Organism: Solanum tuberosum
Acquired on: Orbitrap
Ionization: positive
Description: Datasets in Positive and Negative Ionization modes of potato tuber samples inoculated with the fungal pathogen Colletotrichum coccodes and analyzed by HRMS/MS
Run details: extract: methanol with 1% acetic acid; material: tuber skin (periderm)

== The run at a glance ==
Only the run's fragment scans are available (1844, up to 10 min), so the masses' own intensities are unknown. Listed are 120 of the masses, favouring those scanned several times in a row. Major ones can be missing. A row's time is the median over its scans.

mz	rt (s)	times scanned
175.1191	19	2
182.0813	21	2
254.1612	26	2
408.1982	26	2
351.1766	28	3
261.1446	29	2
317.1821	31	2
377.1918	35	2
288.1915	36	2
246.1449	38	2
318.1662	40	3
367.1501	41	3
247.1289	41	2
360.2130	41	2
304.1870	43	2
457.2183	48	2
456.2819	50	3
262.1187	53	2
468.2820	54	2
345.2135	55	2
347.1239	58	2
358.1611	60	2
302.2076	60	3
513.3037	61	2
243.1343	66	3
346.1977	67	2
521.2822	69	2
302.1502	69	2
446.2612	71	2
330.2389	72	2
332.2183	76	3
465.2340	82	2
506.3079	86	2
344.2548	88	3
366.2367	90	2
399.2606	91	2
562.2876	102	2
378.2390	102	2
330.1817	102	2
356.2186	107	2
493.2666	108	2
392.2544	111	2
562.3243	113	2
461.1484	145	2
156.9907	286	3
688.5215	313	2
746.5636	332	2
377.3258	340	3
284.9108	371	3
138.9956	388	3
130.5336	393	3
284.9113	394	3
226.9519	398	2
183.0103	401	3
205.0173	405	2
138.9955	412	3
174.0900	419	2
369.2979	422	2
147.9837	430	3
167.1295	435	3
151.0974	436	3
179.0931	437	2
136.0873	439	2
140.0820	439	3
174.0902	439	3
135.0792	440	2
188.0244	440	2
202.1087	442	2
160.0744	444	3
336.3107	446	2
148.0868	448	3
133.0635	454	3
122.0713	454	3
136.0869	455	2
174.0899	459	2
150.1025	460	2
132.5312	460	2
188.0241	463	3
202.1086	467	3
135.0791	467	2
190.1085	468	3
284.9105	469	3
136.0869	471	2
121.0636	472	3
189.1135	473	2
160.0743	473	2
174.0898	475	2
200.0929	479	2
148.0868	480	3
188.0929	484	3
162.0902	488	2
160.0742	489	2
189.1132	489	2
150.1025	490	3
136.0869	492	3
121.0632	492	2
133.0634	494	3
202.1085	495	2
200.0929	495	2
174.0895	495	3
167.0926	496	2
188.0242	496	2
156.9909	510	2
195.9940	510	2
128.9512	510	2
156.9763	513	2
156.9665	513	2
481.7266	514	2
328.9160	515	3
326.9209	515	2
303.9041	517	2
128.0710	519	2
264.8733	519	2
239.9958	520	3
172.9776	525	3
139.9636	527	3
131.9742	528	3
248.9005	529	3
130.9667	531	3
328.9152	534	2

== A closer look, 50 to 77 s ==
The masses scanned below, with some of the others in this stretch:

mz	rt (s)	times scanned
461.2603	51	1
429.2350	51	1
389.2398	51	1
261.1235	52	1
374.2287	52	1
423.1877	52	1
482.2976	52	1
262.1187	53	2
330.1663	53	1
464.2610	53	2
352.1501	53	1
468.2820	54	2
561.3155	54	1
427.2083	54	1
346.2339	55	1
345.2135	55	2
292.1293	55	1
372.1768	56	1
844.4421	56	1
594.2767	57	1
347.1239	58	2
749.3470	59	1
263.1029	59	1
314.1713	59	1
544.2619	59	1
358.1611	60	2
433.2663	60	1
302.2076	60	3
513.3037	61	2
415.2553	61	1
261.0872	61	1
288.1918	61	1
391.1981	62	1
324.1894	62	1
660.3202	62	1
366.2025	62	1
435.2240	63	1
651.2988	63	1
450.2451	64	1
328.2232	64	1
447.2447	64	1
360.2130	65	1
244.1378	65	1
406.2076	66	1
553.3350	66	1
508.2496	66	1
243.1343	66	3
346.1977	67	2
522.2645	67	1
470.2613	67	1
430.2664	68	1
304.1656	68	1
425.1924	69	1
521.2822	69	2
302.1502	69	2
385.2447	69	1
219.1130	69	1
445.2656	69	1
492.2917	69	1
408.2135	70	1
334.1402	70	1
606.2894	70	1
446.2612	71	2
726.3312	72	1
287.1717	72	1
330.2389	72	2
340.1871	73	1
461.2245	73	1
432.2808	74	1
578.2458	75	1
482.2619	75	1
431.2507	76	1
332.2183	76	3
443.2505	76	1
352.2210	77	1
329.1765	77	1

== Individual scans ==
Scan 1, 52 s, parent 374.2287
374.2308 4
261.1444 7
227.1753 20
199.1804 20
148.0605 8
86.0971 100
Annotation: [M+H]+ of C17H31N3O6; a weak lead is Ile-Ile-Glu, CCC(C)C(N)C(=O)NC(C(=O)NC(CCC(=O)O)C(=O)O)C(C)CC or something close to it. Confidence 0.51.
Peaks:
  86.0971 C5H12N+
  148.0605 C5H10NO4+
  199.1804 C11H23N2O+ (C6H9NO5 lost)
  227.1753 C12H23N2O2+ (C5H9NO4 lost)
  261.1444 C11H21N2O5+ (C6H11NO lost)
  374.2308 C17H32N3O6+ precursor
Structure candidates for C17H31N3O6 [M+H]+, most likely first:
  17% Ile-Ile-Glu, CCC(C)C(N)C(=O)NC(C(=O)NC(CCC(=O)O)C(=O)O)C(C)CC
  10% Leu-Leu-Glu, CC(C)CC(N)C(=O)NC(CC(C)C)C(=O)NC(CCC(=O)O)C(=O)O
  7% Ile-Leu-Glu, CCC(C)C(N)C(=O)NC(CC(C)C)C(=O)NC(CCC(=O)O)C(=O)O
  5% Leu-Ile-Glu, CCC(C)C(NC(=O)C(N)CC(C)C)C(=O)NC(CCC(=O)O)C(=O)O
  61% other

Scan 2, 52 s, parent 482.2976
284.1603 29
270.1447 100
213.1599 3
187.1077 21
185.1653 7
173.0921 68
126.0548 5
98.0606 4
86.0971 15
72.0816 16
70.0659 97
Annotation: Ion formula probably C23H40N5O6+. Confidence 0.51.
Peaks:
  70.0659 C4H8N+
  72.0816 C4H10N+
  86.0971 C5H12N+
  126.0548 C6H8NO2+
  173.0921 C7H13N2O3+
  185.1653 C10H21N2O+
  187.1077 C8H15N2O3+
  270.1447 C12H20N3O4+
  284.1603 C13H22N3O4+ (C10H18N2O2 lost)

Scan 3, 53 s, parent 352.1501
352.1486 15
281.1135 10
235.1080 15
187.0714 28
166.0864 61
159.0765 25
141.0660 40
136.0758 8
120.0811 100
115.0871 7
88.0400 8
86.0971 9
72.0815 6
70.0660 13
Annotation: [M+H]+ of C16H21N3O6; a weak lead is Ala-Asp-Phe, CC(N)C(=O)NC(CC(=O)O)C(=O)NC(Cc1ccccc1)C(=O)O or something close to it. Confidence 0.66.
Peaks:
  70.0660 C4H8N+
  72.0815 C4H10N+
  86.0971 C5H12N+
  88.0400 C3H6NO2+
  115.0871 C5H11N2O+
  120.0811 C8H10N+
  136.0758 C8H10NO+
  141.0660 C6H9N2O2+
  159.0765 C6H11N2O3+ (C10H11NO3 lost)
  166.0864 C9H12NO2+ (C7H10N2O4 lost)
  187.0714 C7H11N2O4+ (C9H11NO2 lost)
  235.1080 C12H15N2O3+ (C4H7NO3 lost)
  281.1135 C13H17N2O5+ (C3H5NO lost)
  352.1486 C16H22N3O6+ precursor

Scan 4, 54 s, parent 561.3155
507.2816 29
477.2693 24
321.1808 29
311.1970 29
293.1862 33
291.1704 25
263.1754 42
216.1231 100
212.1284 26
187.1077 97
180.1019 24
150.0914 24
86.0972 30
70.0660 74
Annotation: By mass alone: 150.0914 C9H12NO+, 86.0972 C5H12N+. No confident formula. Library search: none.

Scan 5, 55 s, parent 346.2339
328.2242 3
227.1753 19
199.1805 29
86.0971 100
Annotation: [M+H]+ of C16H31N3O5; a weak lead is Leu-Leu-Thr, CC(C)CC(N)C(=O)NC(CC(C)C)C(=O)NC(C(=O)O)C(C)O or something close to it. Confidence 0.50. Likely class: Polypeptides.
Peaks:
  86.0971 C5H12N+
  199.1805 C11H23N2O+ (C5H9NO4 lost)
  227.1753 C12H23N2O2+ (C4H9NO3 lost)

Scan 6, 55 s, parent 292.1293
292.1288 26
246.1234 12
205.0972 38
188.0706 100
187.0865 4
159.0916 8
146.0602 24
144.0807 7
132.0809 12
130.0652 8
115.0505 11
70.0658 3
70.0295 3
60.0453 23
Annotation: Likely NC(CO)C(=O)NC(Cc1c[nH]c2ccccc12)C(=O)O or a close isomer (C14H17N3O4, [M+H]+). Confidence 0.74. Likely class: Carboxylic acids and derivatives.
Peaks:
  60.0453 C2H6NO+
  115.0505 C4H7N2O2+ (C10H11NO2 lost)
  130.0652 C9H8N+ (C5H10N2O4 lost)
  132.0809 C9H10N+ (C5H8N2O4 lost)
  144.0807 C10H10N+ (C4H8N2O4 lost)
  146.0602 C9H8NO+ (C5H10N2O3 lost)
  159.0916 C10H11N2+ (C4H7NO4 lost)
  188.0706 C11H10NO2+ (C3H8N2O2 lost)
  205.0972 C11H13N2O2+ (C3H5NO2 lost)
  246.1234 C13H16N3O2+ (CH2O2 lost)
  292.1288 C14H18N3O4+ precursor

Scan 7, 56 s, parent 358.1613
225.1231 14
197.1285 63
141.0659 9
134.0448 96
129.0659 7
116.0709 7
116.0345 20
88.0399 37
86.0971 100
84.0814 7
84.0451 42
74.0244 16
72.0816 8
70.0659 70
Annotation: Ion C15H24N3O7+, likely [M+H]+ of C15H23N3O7; structure open. Confidence 0.79.
Peaks:
  70.0659 C4H8N+
  72.0816 C4H10N+
  74.0244 C2H4NO2+
  84.0451 C4H6NO+
  84.0814 C5H10N+
  86.0971 C5H12N+
  88.0399 C3H6NO2+
  116.0345 C4H6NO3+
  116.0709 C5H10NO2+
  129.0659 C5H9N2O2+
  134.0448 C4H8NO4+
  141.0659 C6H9N2O2+
  197.1285 C10H17N2O2+ (C5H7NO5 lost)
  225.1231 C11H17N2O3+ (C4H7NO4 lost)

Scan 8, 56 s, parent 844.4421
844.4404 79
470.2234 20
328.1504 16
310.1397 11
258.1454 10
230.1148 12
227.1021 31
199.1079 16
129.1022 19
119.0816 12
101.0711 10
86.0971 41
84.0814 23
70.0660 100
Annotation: By mass alone: 129.1022 C6H13N2O+, 119.0816 C4H11N2O2+, 101.0711 C4H9N2O+, 86.0971 C5H12N+, 84.0814 C5H10N+. No confident formula. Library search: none.

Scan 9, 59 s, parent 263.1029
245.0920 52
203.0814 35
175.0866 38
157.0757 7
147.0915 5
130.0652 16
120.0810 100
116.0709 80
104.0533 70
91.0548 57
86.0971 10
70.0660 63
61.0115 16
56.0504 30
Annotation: Ion C13H15N2O4+, likely [M+H]+ of C13H14N2O4; structure open. Confidence 0.91.
Peaks:
  56.0504 C3H6N+
  70.0660 C4H8N+ (C9H7NO4 lost)
  91.0548 C7H7+ (C6H8N2O4 lost)
  116.0709 C5H10NO2+ (C8H5NO2 lost)
  120.0810 C8H10N+ (C5H5NO4 lost)
  130.0652 C9H8N+ (C4H7NO4 lost)
  147.0915 C9H11N2+ (C4H4O4 lost)
  157.0757 C10H9N2+ (C3H6O4 lost)
  175.0866 C10H11N2O+ (C3H4O3 lost)
  203.0814 C11H11N2O2+ (C2H4O2 lost)
  245.0920 C13H13N2O3+ (H2O lost)
Structure candidates for C13H14N2O4 [M+H]+, most likely first:
  45% O=C(O)CC1NC(=O)C(Cc2ccccc2)NC1=O
  5% 6-amino-3-benzyl-1,4-oxazocane-2,5,8-trione, NC1CC(=O)OC(=O)C(Cc2ccccc2)NC1=O
  50% other

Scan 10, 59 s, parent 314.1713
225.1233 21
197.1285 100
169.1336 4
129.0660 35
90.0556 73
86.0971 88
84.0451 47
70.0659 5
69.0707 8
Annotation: Composition C14H24N3O5+; not identified further. Confidence 1.00.
Peaks:
  69.0707 C5H9+
  70.0659 C4H8N+
  84.0451 C4H6NO+
  86.0971 C5H12N+
  90.0556 C3H8NO2+
  129.0660 C5H9N2O2+ (C9H15NO3 lost)
  197.1285 C10H17N2O2+ (C4H7NO3 lost)
  225.1233 C11H17N2O3+ (C3H7NO2 lost)

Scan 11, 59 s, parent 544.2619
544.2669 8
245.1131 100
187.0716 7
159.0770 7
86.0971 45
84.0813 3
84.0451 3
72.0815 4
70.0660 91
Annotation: Composition C23H38N5O10+; not identified further. Confidence 0.99. Likely class: Polypeptides.
Peaks:
  70.0660 C4H8N+
  86.0971 C5H12N+
  159.0770 C6H11N2O3+
  187.0716 C7H11N2O4+
  245.1131 C10H17N2O5+
  544.2669 C23H38N5O10+ precursor

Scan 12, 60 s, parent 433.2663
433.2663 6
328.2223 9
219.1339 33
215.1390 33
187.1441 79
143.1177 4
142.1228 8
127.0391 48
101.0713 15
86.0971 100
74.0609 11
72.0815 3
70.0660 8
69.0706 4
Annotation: Ion C19H37N4O7+, likely [M+H]+ of C19H36N4O7; structure open. Confidence 0.92. Likely class: Polypeptides.
Peaks:
  69.0706 C5H9+
  70.0660 C4H8N+
  74.0609 C3H8NO+
  86.0971 C5H12N+
  101.0713 C4H9N2O+
  127.0391 C6H7O3+
  142.1228 C8H16NO+
  187.1441 C9H19N2O2+
  215.1390 C10H19N2O3+
  219.1339 C9H19N2O4+
  328.2223 C16H30N3O4+ (C3H7NO3 lost)
  433.2663 C19H37N4O7+ precursor

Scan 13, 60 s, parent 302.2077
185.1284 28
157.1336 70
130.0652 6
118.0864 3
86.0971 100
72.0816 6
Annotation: [M+H]+ of C14H27N3O4; a weak lead is Ala-Ile-Val, CCC(C)C(NC(=O)C(C)N)C(=O)NC(C(=O)O)C(C)C or something close to it. Confidence 0.59.
Peaks:
  72.0816 C4H10N+
  86.0971 C5H12N+
  130.0652 C9H8N+
  157.1336 C8H17N2O+ (C6H11NO3 lost)
  185.1284 C9H17N2O2+ (C5H11NO2 lost)

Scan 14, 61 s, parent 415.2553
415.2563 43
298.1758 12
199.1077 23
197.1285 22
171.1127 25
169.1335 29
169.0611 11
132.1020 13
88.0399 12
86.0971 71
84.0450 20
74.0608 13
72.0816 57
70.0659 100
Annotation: Ion C19H35N4O6+, likely [M+H]+ of C19H34N4O6; structure open. Confidence 0.90.
Peaks:
  70.0659 C4H8N+
  72.0816 C4H10N+
  74.0608 C3H8NO+
  84.0450 C4H6NO+
  86.0971 C5H12N+
  88.0399 C3H6NO2+
  132.1020 C6H14NO2+
  169.0611 C7H9N2O3+
  169.1335 C9H17N2O+
  171.1127 C8H15N2O2+
  197.1285 C10H17N2O2+
  199.1077 C9H15N2O3+
  298.1758 C14H24N3O4+ (C5H11NO2 lost)
  415.2563 C19H35N4O6+ precursor

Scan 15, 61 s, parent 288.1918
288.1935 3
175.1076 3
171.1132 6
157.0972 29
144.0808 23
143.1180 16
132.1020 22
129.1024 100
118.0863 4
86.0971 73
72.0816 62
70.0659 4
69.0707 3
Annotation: Ion C13H26N3O4+, likely [M+H]+ of C13H25N3O4; structure open. Confidence 0.96.
Peaks:
  70.0659 C4H8N+
  72.0816 C4H10N+
  86.0971 C5H12N+
  129.1024 C6H13N2O+ (C7H13NO3 lost)
  132.1020 C6H14NO2+ (C7H12N2O2 lost)
  143.1180 C7H15N2O+ (C6H11NO3 lost)
  144.0808 C10H10N+
  157.0972 C7H13N2O2+ (C6H13NO2 lost)
  171.1132 C8H15N2O2+ (C5H11NO2 lost)
  288.1935 C13H26N3O4+ precursor
Structure candidates for C13H25N3O4 [M+H]+, most likely first:
  32% Gly-Val-Leu, CC(C)CC(NC(=O)C(NC(=O)CN)C(C)C)C(=O)O
  7% Gly-Val-Ile, CCC(C)C(NC(=O)C(NC(=O)CN)C(C)C)C(=O)O
  61% other

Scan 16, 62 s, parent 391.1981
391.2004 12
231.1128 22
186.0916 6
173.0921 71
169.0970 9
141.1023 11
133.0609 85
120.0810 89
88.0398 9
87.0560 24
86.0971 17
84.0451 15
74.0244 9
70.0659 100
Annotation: Ion C19H27N4O5+, likely [M+H]+ of C19H26N4O5; structure open. Confidence 0.98.
Peaks:
  70.0659 C4H8N+
  74.0244 C2H4NO2+
  84.0451 C4H6NO+
  86.0971 C5H12N+
  87.0560 C3H7N2O+
  88.0398 C3H6NO2+
  120.0810 C8H10N+
  133.0609 C4H9N2O3+
  141.1023 C7H13N2O+
  169.0970 C8H13N2O2+
  173.0921 C7H13N2O3+
  186.0916 C12H12NO+
  231.1128 C13H15N2O2+ (C6H12N2O3 lost)
  391.2004 C19H27N4O5+ precursor

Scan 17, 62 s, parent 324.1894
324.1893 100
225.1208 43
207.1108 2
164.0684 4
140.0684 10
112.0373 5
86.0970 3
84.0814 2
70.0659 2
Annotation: Appears at about the same time as scan 13, and the two masses fit one molecule, C14H27N3O4, as [M+H]+ there and [M+Na]+ here. So this ion is probably C14H27N3NaO4+.
Peaks:
  70.0659 C4H8N+
  86.0970 C5H12N+
  112.0373 C3H7NNaO2+
  140.0684 C5H11NNaO2+ (C9H16N2O2 lost)
  164.0684 C7H11NNaO2+ (C7H16N2O2 lost)
  225.1208 C9H18N2NaO3+ (C5H9NO lost)
  324.1893 C14H27N3NaO4+ precursor
Structure candidates for C14H27N3O4 [M+Na]+, most likely first:
  8% Leu-Ala-Val, CC(C)CC(N)C(=O)NC(C)C(=O)NC(C(=O)O)C(C)C
  7% Ile-Ala-Val, CCC(C)C(N)C(=O)NC(C)C(=O)NC(C(=O)O)C(C)C
  6% Ala-Leu-Val, CC(C)CC(NC(=O)C(C)N)C(=O)NC(C(=O)O)C(C)C
  5% Ala-Ile-Val, CCC(C)C(NC(=O)C(C)N)C(=O)NC(C(=O)O)C(C)C
  74% other

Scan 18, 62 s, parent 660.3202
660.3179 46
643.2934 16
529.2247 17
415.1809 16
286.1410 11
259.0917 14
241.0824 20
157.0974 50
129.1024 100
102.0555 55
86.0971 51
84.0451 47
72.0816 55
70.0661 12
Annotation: Ion C27H46N7O12+, likely [M+H]+ of C27H45N7O12; structure open. Confidence 0.97. Likely class: Carboxylic acids and derivatives.
Peaks:
  70.0661 C4H8N+
  72.0816 C4H10N+
  84.0451 C4H6NO+
  86.0971 C5H12N+
  102.0555 C4H8NO2+
  129.1024 C6H13N2O+
  157.0974 C7H13N2O2+
  241.0824 C10H13N2O5+
  259.0917 C8H13N5O5+•
  415.1809 C16H31O12+
  529.2247 C21H33N6O10+ (C6H13NO2 lost)
  643.2934 C27H43N6O12+ (NH3 lost)
  660.3179 C27H46N7O12+ precursor

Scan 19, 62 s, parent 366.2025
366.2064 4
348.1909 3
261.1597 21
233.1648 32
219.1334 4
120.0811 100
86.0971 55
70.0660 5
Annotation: Composition C18H28N3O5+; not identified further. Confidence 1.00. Likely class: Polypeptides.
Peaks:
  70.0660 C4H8N+
  86.0971 C5H12N+
  120.0811 C8H10N+
  233.1648 C14H21N2O+ (C4H7NO4 lost)
  261.1597 C15H21N2O2+ (C3H7NO3 lost)
  366.2064 C18H28N3O5+ precursor

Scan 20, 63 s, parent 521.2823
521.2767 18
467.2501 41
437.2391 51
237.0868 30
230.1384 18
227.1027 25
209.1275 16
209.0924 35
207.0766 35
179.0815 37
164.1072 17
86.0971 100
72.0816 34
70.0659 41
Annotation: Precursor loses 3 H2O to 467.2501. By mass alone: 164.1072 C10H14NO+, 86.0971 C5H12N+, 70.0659 C4H8N+. Tentative formulas, best first: C22H41N4O10+ 0.35. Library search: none.

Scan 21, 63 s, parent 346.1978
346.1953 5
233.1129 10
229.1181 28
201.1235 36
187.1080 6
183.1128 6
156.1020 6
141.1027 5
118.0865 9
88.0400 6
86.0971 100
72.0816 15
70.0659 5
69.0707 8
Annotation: Ion C15H28N3O6+, likely [M+H]+ of C15H27N3O6; structure open. Confidence 0.99. Likely class: Polypeptides.
Peaks:
  69.0707 C5H9+
  70.0659 C4H8N+
  72.0816 C4H10N+
  86.0971 C5H12N+
  88.0400 C3H6NO2+
  118.0865 C5H12NO2+
  141.1027 C7H13N2O+
  156.1020 C8H14NO2+ (C7H14N2O4 lost)
  183.1128 C9H15N2O2+ (C6H13NO4 lost)
  187.1080 C8H15N2O3+ (C7H13NO3 lost)
  201.1235 C9H17N2O3+ (C6H11NO3 lost)
  229.1181 C10H17N2O4+ (C5H11NO2 lost)
  233.1129 C9H17N2O5+ (C6H11NO lost)
  346.1953 C15H28N3O6+ precursor
Structure candidates for C15H27N3O6 [M+H]+, most likely first:
  48% Ile-Asp-Val, CCC(C)C(N)C(=O)NC(CC(=O)O)C(=O)NC(C(=O)O)C(C)C
  17% Leu-Asp-Val, CC(C)CC(N)C(=O)NC(CC(=O)O)C(=O)NC(C(=O)O)C(C)C
  35% other

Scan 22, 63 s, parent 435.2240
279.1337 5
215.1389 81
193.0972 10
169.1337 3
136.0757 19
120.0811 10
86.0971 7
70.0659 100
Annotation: Ion C21H31N4O6+, likely [M+H]+ of C21H30N4O6; structure open. Confidence 1.00. Likely class: Polypeptides.
Peaks:
  70.0659 C4H8N+
  86.0971 C5H12N+
  120.0811 C8H10N+
  136.0757 C8H10NO+
  193.0972 C10H13N2O2+
  215.1389 C10H19N2O3+
  279.1337 C14H19N2O4+ (C7H12N2O2 lost)
Structure candidates for C21H30N4O6 [M+H]+, most likely first:
  21% CC(C)C(NC(=O)C1CCCN1C(=O)C(Cc1ccc(O)cc1)NC(=O)CN)C(=O)O (in silico)
  79% other

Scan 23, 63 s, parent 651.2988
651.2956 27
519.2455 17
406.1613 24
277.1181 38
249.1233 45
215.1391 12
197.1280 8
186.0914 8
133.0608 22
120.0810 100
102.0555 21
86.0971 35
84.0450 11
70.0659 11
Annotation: Ion C29H43N6O11+, likely [M+H]+ of C29H42N6O11; structure open. Confidence 1.00.
Peaks:
  70.0659 C4H8N+
  84.0450 C4H6NO+
  86.0971 C5H12N+
  102.0555 C4H8NO2+
  120.0810 C8H10N+
  133.0608 C4H9N2O3+
  186.0914 C12H12NO+
  197.1280 C10H17N2O2+
  215.1391 C10H19N2O3+
  249.1233 C13H17N2O3+
  277.1181 C14H17N2O4+
  406.1613 C19H24N3O7+
  519.2455 C25H35N4O8+ (C4H8N2O3 lost)
  651.2956 C29H43N6O11+ precursor

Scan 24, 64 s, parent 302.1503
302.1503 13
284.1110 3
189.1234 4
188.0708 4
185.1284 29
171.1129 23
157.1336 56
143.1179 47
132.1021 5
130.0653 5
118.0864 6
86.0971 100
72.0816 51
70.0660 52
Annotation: Likely prolyltryptophan, O=C(O)C(Cc1c[nH]c2ccccc12)NC(=O)C1CCCN1 or a close isomer (C16H19N3O3, [M+H]+). Confidence 0.73. Likely class: Carboxylic acids and derivatives.
Peaks:
  70.0660 C4H8N+
  72.0816 C4H10N+
  86.0971 C5H12N+
  118.0864 C5H12NO2+ (C11H8N2O lost)
  130.0653 C9H8N+ (C7H12N2O3 lost)
  132.1021 C6H14NO2+ (C10H6N2O lost)
  143.1179 C7H15N2O+ (C9H5NO2 lost)
  171.1129 C8H15N2O2+ (C8H5NO lost)
  188.0708 C11H10NO2+ (C5H10N2O lost)
  302.1503 C16H20N3O3+ precursor

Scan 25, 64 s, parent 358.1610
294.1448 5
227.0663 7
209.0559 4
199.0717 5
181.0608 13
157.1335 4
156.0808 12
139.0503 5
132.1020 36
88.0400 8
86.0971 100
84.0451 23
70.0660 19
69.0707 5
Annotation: Ion C15H24N3O7+, likely [M+H]+ of C15H23N3O7; structure open. Confidence 0.91.
Peaks:
  69.0707 C5H9+
  70.0660 C4H8N+
  84.0451 C4H6NO+
  86.0971 C5H12N+
  88.0400 C3H6NO2+
  132.1020 C6H14NO2+
  139.0503 C6H7N2O2+
  156.0808 C11H10N+
  157.1335 C8H17N2O+
  181.0608 C8H9N2O3+ (C7H15NO4 lost)
  199.0717 C8H11N2O4+ (C7H13NO3 lost)
  209.0559 C9H9N2O4+ (C6H15NO3 lost)
  227.0663 C9H11N2O5+ (C6H13NO2 lost)
  294.1448 C14H20N3O4+ (CH2O2 + H2O lost)
Structure candidates for C15H23N3O7 [M+H]+, most likely first:
  14% CCC(C)C(NC(=O)C(CC(=O)O)NC(=O)C1CCC(=O)N1)C(=O)O (in silico)
  86% other

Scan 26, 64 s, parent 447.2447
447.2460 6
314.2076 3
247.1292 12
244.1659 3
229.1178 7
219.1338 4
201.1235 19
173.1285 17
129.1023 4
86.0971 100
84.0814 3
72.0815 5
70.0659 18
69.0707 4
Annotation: Ion C19H35N4O8+, likely [M+H]+ of C19H34N4O8; structure open. Confidence 0.91. Likely class: Polypeptides.
Peaks:
  69.0707 C5H9+
  70.0659 C4H8N+
  72.0815 C4H10N+
  86.0971 C5H12N+
  129.1023 C6H13N2O+
  173.1285 C8H17N2O2+
  201.1235 C9H17N2O3+
  219.1338 C9H19N2O4+
  229.1178 C10H17N2O4+
  247.1292 C10H19N2O5+
  447.2460 C19H35N4O8+ precursor
Structure candidates for C19H34N4O8 [M+H]+, most likely first:
  8% CCC(C)C(NC(=O)C(CO)NC(=O)C(CC(=O)O)NC(=O)C(N)CC(C)C)C(=O)O (in silico)
  4% CC(C)CC(N)C(=O)NC(CC(=O)O)C(=O)NC(CO)C(=O)NC(CC(C)C)C(=O)O (in silico)
  88% other

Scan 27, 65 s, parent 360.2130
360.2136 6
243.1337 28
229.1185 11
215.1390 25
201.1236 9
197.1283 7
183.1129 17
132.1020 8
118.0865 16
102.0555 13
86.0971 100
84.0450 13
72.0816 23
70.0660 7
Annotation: Ion C16H30N3O6+, likely [M+H]+ of C16H29N3O6; structure open. Confidence 0.99.
Peaks:
  70.0660 C4H8N+
  72.0816 C4H10N+
  84.0450 C4H6NO+
  86.0971 C5H12N+
  102.0555 C4H8NO2+
  118.0865 C5H12NO2+
  132.1020 C6H14NO2+
  183.1129 C9H15N2O2+ (C7H15NO4 lost)
  197.1283 C10H17N2O2+ (C6H13NO4 lost)
  201.1236 C9H17N2O3+ (C7H13NO3 lost)
  215.1390 C10H19N2O3+ (C6H11NO3 lost)
  229.1185 C10H17N2O4+ (C6H13NO2 lost)
  243.1337 C11H19N2O4+ (C5H11NO2 lost)
  360.2136 C16H30N3O6+ precursor
Structure candidates for C16H29N3O6 [M+H]+, most likely first:
  43% Ile-Glu-Val, CCC(C)C(N)C(=O)NC(CCC(=O)O)C(=O)NC(C(=O)O)C(C)C
  9% Leu-Glu-Val, CC(C)CC(N)C(=O)NC(CCC(=O)O)C(=O)NC(C(=O)O)C(C)C
  48% other

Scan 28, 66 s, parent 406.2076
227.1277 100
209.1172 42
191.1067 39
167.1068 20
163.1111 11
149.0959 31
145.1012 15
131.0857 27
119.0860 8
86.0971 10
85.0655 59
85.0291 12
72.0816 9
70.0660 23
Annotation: Composition C18H32NO9+; not identified further. Confidence 1.00. Likely class: Fatty Acyls.
Peaks:
  85.0291 C4H5O2+
  85.0655 C5H9O+
  119.0860 C9H11+
  131.0857 C10H11+
  145.1012 C11H13+
  149.0959 C10H13O+
  163.1111 C11H15O+
  167.1068 C10H15O2+
  191.1067 C12H15O2+
  209.1172 C12H17O3+ (C6H15NO6 lost)
  227.1277 C12H19O4+ (C6H13NO5 lost)

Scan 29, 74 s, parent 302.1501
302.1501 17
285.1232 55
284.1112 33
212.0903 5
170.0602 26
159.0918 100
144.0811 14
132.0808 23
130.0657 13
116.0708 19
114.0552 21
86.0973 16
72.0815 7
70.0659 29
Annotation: Likely trp-pro, NC(Cc1c[nH]c2ccccc12)C(=O)N1CCCC1C(=O)O or a close isomer (C16H19N3O3, [M+H]+). Confidence 0.76. Likely class: Carboxylic acids and derivatives.
Peaks:
  70.0659 C4H8N+
  72.0815 C4H10N+
  86.0973 C5H12N+
  114.0552 C5H8NO2+ (C11H12N2O lost)
  116.0708 C5H10NO2+ (C11H10N2O lost)
  130.0657 C9H8N+ (C7H12N2O3 lost)
  132.0808 C9H10N+ (C7H10N2O3 lost)
  144.0811 C10H10N+ (C6H10N2O3 lost)
  159.0918 C10H11N2+ (C6H9NO3 lost)
  170.0602 C11H8NO+ (C5H12N2O2 lost)
  285.1232 C16H17N2O3+ (NH3 lost)
  302.1501 C16H20N3O3+ precursor

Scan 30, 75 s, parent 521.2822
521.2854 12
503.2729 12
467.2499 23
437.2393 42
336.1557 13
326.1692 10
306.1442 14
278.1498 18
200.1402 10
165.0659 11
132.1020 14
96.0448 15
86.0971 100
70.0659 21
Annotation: Precursor loses H2O to 503.2729, 3 H2O to 467.2499. By mass alone: 132.1020 C6H14NO2+, 96.0448 C5H6NO+, 86.0971 C5H12N+. No confident formula. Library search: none.

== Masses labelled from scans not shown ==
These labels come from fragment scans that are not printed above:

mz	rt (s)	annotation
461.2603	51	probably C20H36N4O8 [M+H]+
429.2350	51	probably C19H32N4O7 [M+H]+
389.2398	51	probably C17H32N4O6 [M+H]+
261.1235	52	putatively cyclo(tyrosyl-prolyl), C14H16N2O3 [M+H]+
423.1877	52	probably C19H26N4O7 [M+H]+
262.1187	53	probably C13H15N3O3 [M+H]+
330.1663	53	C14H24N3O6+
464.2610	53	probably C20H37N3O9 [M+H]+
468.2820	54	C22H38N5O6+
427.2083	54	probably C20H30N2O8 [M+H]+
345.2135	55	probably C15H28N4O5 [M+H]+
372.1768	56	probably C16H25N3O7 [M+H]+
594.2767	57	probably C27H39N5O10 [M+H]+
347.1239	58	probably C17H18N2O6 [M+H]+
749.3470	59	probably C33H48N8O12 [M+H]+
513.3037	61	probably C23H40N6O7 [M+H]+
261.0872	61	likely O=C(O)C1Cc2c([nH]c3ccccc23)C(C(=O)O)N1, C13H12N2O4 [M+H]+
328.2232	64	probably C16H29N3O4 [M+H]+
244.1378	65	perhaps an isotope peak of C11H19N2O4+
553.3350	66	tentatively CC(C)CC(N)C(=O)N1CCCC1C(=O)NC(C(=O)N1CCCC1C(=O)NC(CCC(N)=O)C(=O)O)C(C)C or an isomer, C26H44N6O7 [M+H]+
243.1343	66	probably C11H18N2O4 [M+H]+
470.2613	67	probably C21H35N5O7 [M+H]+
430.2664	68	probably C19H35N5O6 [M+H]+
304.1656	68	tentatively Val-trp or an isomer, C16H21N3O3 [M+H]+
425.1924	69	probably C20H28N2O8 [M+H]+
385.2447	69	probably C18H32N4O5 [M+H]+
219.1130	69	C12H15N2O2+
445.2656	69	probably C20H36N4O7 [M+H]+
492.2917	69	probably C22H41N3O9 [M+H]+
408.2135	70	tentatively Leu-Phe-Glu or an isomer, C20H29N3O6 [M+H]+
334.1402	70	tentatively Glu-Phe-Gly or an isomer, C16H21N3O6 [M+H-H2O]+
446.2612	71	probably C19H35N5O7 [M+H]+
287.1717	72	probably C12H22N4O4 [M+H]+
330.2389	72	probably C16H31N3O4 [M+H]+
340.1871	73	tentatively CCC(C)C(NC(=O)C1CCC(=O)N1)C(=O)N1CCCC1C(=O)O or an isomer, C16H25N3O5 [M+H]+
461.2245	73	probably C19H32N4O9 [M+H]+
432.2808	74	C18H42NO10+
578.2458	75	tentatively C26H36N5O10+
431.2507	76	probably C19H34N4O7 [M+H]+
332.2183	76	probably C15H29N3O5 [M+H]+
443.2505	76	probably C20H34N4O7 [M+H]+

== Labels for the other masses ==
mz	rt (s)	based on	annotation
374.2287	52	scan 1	tentatively Ile-Ile-Glu or an isomer, C17H31N3O6 [M+H]+
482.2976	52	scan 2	tentatively C23H40N5O6+
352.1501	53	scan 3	tentatively Ala-Asp-Phe or an isomer, C16H21N3O6 [M+H]+
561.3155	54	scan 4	unlabelled
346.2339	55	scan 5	tentatively Leu-Leu-Thr or an isomer, C16H31N3O5 [M+H]+
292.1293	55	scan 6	likely NC(CO)C(=O)NC(Cc1c[nH]c2ccccc12)C(=O)O or an isomer, C14H17N3O4 [M+H]+
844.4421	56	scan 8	unlabelled
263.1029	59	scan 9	probably C13H14N2O4 [M+H]+
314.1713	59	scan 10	C14H24N3O5+
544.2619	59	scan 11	C23H38N5O10+
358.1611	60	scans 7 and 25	probably C15H23N3O7 [M+H]+
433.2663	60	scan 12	probably C19H36N4O7 [M+H]+
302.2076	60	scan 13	tentatively Ala-Ile-Val or an isomer, C14H27N3O4 [M+H]+
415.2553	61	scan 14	probably C19H34N4O6 [M+H]+
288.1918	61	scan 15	probably C13H25N3O4 [M+H]+
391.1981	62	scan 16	probably C19H26N4O5 [M+H]+
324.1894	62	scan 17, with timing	probably [M+Na]+ of the molecule that gives 302.2076 (tentatively Ala-Ile-Val or an isomer)
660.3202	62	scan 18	probably C27H45N7O12 [M+H]+
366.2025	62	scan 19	C18H28N3O5+
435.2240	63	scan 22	probably C21H30N4O6 [M+H]+
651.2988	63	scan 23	probably C29H42N6O11 [M+H]+
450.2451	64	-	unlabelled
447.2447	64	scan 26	probably C19H34N4O8 [M+H]+
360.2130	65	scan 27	probably C16H29N3O6 [M+H]+
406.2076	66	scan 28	C18H32NO9+
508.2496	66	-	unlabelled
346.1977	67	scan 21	probably C15H27N3O6 [M+H]+
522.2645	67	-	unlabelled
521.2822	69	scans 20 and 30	unlabelled
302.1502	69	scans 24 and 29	likely prolyltryptophan or an isomer, C16H19N3O3 [M+H]+
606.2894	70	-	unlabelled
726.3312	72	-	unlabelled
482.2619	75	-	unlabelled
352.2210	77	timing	probably [M+Na]+ of the molecule that gives 330.2389 (C16H31N3O4)
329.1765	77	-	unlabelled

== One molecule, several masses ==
- At 60 s, 2 masses probably come from one molecule, tentatively Ala-Ile-Val or an isomer (C14H27N3O4): 302.2076 [M+H]+ and 324.1894 [M+Na]+.
- At 72 s, 2 masses probably come from one molecule, C16H31N3O4: 330.2389 [M+H]+ and 352.2210 [M+Na]+.